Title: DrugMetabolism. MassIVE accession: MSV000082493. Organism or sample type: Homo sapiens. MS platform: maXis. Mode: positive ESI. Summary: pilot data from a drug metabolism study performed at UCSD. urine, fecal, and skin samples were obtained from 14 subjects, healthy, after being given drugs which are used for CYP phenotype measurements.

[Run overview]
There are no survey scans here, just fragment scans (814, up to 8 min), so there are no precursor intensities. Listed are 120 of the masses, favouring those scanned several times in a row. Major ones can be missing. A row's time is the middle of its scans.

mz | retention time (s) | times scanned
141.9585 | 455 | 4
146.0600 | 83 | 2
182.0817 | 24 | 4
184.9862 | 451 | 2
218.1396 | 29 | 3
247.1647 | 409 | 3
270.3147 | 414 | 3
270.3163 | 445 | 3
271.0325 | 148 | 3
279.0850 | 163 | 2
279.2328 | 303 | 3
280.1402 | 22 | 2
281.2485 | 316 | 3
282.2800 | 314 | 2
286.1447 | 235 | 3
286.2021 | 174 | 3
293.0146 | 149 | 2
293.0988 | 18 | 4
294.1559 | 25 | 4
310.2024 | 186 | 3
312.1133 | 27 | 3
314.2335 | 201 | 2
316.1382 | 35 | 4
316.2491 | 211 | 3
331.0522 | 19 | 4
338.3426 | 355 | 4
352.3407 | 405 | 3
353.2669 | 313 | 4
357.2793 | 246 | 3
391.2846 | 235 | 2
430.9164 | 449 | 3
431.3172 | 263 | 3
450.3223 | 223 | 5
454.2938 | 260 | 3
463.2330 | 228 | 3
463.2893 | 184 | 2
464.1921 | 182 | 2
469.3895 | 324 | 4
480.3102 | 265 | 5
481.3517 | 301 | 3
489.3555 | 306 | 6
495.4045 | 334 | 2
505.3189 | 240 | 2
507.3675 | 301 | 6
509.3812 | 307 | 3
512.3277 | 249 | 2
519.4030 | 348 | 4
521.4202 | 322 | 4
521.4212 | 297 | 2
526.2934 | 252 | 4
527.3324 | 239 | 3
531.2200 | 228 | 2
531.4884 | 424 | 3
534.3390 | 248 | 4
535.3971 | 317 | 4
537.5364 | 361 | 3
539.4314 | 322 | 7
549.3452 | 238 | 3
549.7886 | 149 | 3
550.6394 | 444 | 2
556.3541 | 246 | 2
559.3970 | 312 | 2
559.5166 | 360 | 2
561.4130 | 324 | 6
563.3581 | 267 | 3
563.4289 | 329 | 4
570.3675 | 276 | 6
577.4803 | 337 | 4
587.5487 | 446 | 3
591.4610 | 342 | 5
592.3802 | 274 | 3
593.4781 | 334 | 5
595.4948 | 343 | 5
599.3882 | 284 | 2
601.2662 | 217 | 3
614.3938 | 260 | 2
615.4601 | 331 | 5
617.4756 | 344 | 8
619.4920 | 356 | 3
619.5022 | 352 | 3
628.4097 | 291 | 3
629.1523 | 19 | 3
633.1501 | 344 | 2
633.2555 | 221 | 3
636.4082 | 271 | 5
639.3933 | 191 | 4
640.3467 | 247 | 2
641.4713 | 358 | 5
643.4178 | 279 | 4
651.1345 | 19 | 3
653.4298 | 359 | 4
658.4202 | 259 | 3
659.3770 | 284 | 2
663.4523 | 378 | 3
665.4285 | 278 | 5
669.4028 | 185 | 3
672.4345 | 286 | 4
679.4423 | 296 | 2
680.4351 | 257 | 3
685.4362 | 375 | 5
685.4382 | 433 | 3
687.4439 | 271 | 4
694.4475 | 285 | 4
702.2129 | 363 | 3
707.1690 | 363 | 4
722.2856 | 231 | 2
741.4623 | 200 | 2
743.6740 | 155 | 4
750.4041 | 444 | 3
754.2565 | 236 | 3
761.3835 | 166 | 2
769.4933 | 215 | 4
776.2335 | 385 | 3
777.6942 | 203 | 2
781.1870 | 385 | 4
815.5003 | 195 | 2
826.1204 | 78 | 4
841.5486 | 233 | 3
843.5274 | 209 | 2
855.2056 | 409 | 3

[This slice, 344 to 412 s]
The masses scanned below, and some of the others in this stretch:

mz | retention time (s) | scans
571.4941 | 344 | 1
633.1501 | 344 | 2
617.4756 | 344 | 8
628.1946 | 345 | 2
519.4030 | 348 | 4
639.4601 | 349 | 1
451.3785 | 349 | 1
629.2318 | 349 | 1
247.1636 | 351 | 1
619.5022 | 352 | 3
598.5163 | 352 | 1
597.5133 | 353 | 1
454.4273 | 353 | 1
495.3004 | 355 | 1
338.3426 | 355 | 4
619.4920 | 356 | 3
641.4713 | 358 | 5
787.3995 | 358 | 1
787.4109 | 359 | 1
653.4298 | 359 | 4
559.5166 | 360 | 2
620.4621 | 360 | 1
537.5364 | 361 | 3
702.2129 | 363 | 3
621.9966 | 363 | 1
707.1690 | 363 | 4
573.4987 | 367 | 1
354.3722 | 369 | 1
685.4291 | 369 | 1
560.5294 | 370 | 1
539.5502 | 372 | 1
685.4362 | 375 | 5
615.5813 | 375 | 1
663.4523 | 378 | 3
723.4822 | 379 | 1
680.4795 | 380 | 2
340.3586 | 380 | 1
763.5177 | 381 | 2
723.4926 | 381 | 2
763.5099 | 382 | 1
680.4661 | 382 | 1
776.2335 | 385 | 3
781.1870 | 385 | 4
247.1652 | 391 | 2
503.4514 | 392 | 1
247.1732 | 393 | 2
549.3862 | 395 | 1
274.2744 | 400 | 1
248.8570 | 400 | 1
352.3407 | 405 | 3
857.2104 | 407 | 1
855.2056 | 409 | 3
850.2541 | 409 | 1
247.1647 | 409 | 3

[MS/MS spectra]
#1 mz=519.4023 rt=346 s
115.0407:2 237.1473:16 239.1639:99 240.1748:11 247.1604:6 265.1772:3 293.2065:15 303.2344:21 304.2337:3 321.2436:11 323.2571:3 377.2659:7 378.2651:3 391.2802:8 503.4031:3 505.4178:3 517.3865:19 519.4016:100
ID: Ion formula probably C32H55O5+. A better scan would help confirm this. (p = 0.72).
Assigned peaks:
237.1473 = C14H21O3+
239.1639 = C14H23O3+
321.2436 = C20H33O3+
377.2659 = C23H37O4+
391.2802 = C24H39O4+
519.4016 = precursor

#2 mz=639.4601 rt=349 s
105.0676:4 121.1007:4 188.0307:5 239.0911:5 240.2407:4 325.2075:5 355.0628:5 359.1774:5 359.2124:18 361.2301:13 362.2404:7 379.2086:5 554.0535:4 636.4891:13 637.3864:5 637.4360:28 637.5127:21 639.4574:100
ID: Ion formula probably C38H64NaO6+. A better scan would help confirm this.

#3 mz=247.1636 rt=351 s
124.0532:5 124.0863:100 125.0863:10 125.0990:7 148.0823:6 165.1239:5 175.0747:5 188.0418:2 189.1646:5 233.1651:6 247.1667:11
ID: Ion formula probably C12H19N6+. A better scan would help confirm this. (p = 0.88).
Assigned peaks:
124.0863 = C6H10N3+
247.1667 = precursor

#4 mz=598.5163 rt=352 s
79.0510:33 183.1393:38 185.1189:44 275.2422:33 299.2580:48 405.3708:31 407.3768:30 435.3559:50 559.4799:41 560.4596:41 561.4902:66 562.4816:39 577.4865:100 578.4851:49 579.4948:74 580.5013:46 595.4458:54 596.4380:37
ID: Ion formula probably C36H69O6+. What was isolated is the M+1 isotope of that ion.

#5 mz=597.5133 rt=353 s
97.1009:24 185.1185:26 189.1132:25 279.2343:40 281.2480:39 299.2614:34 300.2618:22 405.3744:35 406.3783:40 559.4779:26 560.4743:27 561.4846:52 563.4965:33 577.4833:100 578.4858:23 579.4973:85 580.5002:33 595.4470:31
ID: Ion formula probably C36H69O6+. A better scan would help confirm this.

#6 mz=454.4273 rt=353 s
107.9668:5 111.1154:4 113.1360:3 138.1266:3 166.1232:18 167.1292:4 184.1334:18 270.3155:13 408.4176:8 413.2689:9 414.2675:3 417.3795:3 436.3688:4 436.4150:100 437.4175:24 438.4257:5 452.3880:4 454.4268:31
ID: [M+H]+ of C28H55NO3; a weak lead is 10-(octadecylamino)-10-oxodecanoic acid, CCCCCCCCCCCCCCCCCCNC(=O)CCCCCCCCC(=O)O or something close to it. (p = 0.63).
Assigned peaks:
166.1232 = C10H16NO+
184.1334 = C10H18NO2+
270.3155 = C18H40N+
408.4176 = C27H54NO+
436.4150 = C28H54NO2+
454.4268 = precursor

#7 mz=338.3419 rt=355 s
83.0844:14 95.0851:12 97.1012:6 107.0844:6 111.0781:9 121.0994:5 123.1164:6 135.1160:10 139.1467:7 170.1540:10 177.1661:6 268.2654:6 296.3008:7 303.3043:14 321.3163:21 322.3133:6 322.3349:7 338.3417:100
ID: Likely formula C22H43NO ([M+H]+, ion C22H44NO+). (p = 0.75).
Assigned peaks:
83.0844 = C6H11+
95.0851 = C7H11+
97.1012 = C7H13+
107.0844 = C8H11+
121.0994 = C9H13+
123.1164 = C9H15+
135.1160 = C10H15+
139.1467 = C10H19+
170.1540 = C10H20NO+
303.3043 = C22H39+
321.3163 = C22H41O+
338.3417 = precursor

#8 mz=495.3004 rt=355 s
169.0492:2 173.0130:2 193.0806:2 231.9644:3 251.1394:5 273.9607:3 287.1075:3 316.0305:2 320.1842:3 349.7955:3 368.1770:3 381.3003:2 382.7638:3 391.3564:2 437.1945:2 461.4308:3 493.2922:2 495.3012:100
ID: The ion is C29H45NaO3P+. This ion alone may not settle the call.

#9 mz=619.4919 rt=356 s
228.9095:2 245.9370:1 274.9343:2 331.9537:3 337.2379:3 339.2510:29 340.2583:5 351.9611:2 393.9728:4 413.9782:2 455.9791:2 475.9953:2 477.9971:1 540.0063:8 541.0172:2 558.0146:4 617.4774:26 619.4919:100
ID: Ion formula probably C38H67O6+. A better scan would help confirm this.

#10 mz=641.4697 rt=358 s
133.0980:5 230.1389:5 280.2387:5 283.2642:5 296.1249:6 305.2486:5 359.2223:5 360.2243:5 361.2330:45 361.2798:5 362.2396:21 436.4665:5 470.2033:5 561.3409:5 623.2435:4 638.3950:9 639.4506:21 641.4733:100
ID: Ion formula probably C40H65O6+. A better scan would help confirm this. (p = 0.72).
Assigned peaks:
283.2642 = C18H35O2+
305.2486 = C20H33O2+
359.2223 = C22H31O4+
361.2330 = C22H33O4+
641.4733 = precursor

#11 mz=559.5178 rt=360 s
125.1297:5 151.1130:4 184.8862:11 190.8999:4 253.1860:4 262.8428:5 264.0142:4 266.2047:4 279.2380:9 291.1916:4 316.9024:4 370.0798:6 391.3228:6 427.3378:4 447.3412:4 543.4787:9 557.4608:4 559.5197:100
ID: Ion formula probably C34H68N2NaO2+. This ion alone may not settle the call.

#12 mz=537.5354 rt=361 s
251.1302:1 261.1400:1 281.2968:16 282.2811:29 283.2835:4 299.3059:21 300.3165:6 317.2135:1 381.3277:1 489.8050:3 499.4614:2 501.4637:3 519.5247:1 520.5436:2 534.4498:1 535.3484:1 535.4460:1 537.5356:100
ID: The ion is C34H69N2O2+. A better scan would help confirm this.

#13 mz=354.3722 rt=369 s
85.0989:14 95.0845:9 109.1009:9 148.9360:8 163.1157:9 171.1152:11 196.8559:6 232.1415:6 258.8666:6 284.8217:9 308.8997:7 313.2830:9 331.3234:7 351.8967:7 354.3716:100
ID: Ion formula probably C23H48NO+. A better scan would help confirm this.

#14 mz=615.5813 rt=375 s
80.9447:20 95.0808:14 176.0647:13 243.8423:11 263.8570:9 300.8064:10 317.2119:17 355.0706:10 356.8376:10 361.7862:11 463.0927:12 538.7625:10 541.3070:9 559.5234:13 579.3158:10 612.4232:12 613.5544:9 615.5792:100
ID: The ion is C38H76N2NaO2+. This ion alone may not settle the call.

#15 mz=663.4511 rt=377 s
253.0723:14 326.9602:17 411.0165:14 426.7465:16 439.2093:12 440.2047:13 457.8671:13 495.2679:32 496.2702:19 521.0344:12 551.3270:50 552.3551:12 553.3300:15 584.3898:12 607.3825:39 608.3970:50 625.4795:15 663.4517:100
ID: [M+H]+ of C42H63O4P; a weak lead is Tris(2,4-di-tert-butylphenyl)phosphate, CC(C)(C)c1ccc(OP(=O)(Oc2ccc(C(C)(C)C)cc2C(C)(C)C)Oc2ccc(C(C)(C)C)cc2C(C)(C)C)c(C(C)(C)C)c1 or something close to it.

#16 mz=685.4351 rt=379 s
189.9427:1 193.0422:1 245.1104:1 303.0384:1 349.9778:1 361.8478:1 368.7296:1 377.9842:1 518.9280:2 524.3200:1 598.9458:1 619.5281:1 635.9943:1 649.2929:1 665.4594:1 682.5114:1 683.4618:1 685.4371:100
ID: Appears at about the same time as scan 15, and together they fit one molecule, C42H63O4P, as [M+H]+ there and [M+Na]+ here. So this ion is probably C42H63NaO4P+.

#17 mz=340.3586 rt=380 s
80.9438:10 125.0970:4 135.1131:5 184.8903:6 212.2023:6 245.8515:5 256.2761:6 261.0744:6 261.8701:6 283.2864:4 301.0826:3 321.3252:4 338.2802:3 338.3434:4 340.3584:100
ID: Ion formula probably C22H46NO+. A better scan would help confirm this.

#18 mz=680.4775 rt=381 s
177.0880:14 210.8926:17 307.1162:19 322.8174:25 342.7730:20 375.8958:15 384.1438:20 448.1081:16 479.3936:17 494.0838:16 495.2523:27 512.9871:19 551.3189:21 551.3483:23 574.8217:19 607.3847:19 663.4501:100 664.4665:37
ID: Appears at about the same time as scan 15, and together they fit one molecule, C42H63O4P, as [M+H]+ there and [M+NH4]+ here. So this ion is probably C42H67NO4P+.

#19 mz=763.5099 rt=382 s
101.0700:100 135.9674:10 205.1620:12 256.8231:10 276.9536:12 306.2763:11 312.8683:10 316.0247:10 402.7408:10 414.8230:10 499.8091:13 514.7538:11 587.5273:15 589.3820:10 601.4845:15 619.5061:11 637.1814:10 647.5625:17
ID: Ion formula probably C42H76KO9+. This ion alone may not settle the call. Some main peaks are unassigned, so the spectrum may be mixed.

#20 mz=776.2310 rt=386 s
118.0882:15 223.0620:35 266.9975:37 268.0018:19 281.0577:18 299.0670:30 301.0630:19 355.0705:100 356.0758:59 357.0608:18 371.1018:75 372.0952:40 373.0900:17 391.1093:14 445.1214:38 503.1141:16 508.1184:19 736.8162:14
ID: Reads as siloxane background ion. A better scan would help confirm this. (p = 0.93)

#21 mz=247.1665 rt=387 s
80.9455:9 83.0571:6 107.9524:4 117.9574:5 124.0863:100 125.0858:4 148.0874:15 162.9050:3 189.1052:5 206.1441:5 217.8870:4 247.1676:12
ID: Ion formula probably C12H19N6+. A better scan would help confirm this. (p = 0.90).
Assigned peaks:
124.0863 = C6H10N3+
148.0874 = C8H10N3+
247.1676 = precursor

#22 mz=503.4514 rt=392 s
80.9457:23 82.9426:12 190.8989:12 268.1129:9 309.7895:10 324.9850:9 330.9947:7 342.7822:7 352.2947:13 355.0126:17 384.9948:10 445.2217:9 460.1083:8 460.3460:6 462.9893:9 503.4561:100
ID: The ion is C30H60N2NaO2+. This ion alone may not settle the call.

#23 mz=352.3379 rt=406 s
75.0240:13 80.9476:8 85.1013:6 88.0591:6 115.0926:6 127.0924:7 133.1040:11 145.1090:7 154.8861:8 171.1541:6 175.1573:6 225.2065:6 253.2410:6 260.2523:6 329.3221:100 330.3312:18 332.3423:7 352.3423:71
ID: By mass alone: 85.1013 C6H13+.

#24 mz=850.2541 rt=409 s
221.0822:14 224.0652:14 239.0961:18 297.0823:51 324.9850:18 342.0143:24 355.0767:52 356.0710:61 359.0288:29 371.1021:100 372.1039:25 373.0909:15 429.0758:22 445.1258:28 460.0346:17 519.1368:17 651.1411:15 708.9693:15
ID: Reads as siloxane background ion. A better scan would help confirm this. (p = 0.93)

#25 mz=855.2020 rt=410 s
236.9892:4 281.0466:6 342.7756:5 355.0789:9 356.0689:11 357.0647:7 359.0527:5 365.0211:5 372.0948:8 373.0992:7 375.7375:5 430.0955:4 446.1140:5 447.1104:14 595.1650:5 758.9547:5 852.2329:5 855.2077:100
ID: Ion formula probably C42H40NaO18+. A better scan would help confirm this. (p = 0.72).
Assigned peaks:
236.9892 = C6H5O10+
855.2077 = precursor

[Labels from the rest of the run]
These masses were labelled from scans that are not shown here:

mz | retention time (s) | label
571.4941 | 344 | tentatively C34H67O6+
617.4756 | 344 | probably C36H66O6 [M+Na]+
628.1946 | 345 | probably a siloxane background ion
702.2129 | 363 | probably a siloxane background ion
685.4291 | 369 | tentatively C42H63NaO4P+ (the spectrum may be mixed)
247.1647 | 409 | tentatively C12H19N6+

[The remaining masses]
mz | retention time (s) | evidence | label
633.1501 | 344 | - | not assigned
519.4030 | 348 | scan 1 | tentatively C32H55O5+
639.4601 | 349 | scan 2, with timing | tentatively C38H64NaO6+, though it may just be [M+2Na-H]+ of the molecule that gives 617.4756 (C36H66O6)
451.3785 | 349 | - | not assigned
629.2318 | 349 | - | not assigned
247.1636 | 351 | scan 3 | tentatively C12H19N6+
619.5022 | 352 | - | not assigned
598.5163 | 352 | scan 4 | perhaps an isotope peak of C36H69O6+
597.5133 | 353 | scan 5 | tentatively C36H69O6+
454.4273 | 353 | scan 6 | tentatively 10-(octadecylamino)-10-oxodecanoic acid or an isomer, C28H55NO3 [M+H]+, usually a lab contaminant
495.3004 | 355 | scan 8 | probably C29H45NaO3P+
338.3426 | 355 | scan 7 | probably C22H43NO [M+H]+
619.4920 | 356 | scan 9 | tentatively C38H67O6+
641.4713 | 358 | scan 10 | tentatively C40H65O6+
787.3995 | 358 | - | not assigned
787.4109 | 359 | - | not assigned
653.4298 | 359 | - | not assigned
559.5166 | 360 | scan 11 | tentatively C34H68N2NaO2+
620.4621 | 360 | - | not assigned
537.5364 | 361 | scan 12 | probably C34H69N2O2+
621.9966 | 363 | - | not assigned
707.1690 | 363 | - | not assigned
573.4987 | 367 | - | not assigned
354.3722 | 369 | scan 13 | tentatively C23H48NO+
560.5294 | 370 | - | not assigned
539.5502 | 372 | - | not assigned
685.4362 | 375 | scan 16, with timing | probably [M+Na]+ of the molecule that gives 663.4523 (tentatively Tris(2,4-di-tert-butylphenyl)phosphate or an isomer), usually a lab contaminant
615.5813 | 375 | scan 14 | probably C38H76N2NaO2+
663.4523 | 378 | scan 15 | tentatively Tris(2,4-di-tert-butylphenyl)phosphate or an isomer, C42H63O4P [M+H]+, usually a lab contaminant
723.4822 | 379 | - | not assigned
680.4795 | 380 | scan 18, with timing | probably [M+NH4]+ of the molecule that gives 663.4523 (tentatively Tris(2,4-di-tert-butylphenyl)phosphate or an isomer), usually a lab contaminant
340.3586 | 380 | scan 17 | tentatively C22H46NO+
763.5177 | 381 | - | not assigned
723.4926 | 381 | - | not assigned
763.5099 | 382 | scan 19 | tentatively C42H76KO9+ (the spectrum may be mixed)
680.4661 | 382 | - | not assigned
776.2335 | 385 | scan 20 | probably a siloxane background ion
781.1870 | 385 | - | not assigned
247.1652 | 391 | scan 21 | tentatively C12H19N6+
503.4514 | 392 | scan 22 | probably C30H60N2NaO2+
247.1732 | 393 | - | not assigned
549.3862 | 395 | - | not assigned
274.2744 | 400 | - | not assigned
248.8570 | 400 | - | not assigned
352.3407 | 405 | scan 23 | not assigned
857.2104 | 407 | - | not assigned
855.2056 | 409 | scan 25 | tentatively C42H40NaO18+
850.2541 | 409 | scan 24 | probably a siloxane background ion

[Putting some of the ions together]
- At 378 s, 3 masses probably come from one molecule, tentatively Tris(2,4-di-tert-butylphenyl)phosphate or an isomer (C42H63O4P), usually a lab contaminant: 663.4523 [M+H]+, 685.4362 [M+Na]+ and 680.4795 [M+NH4]+.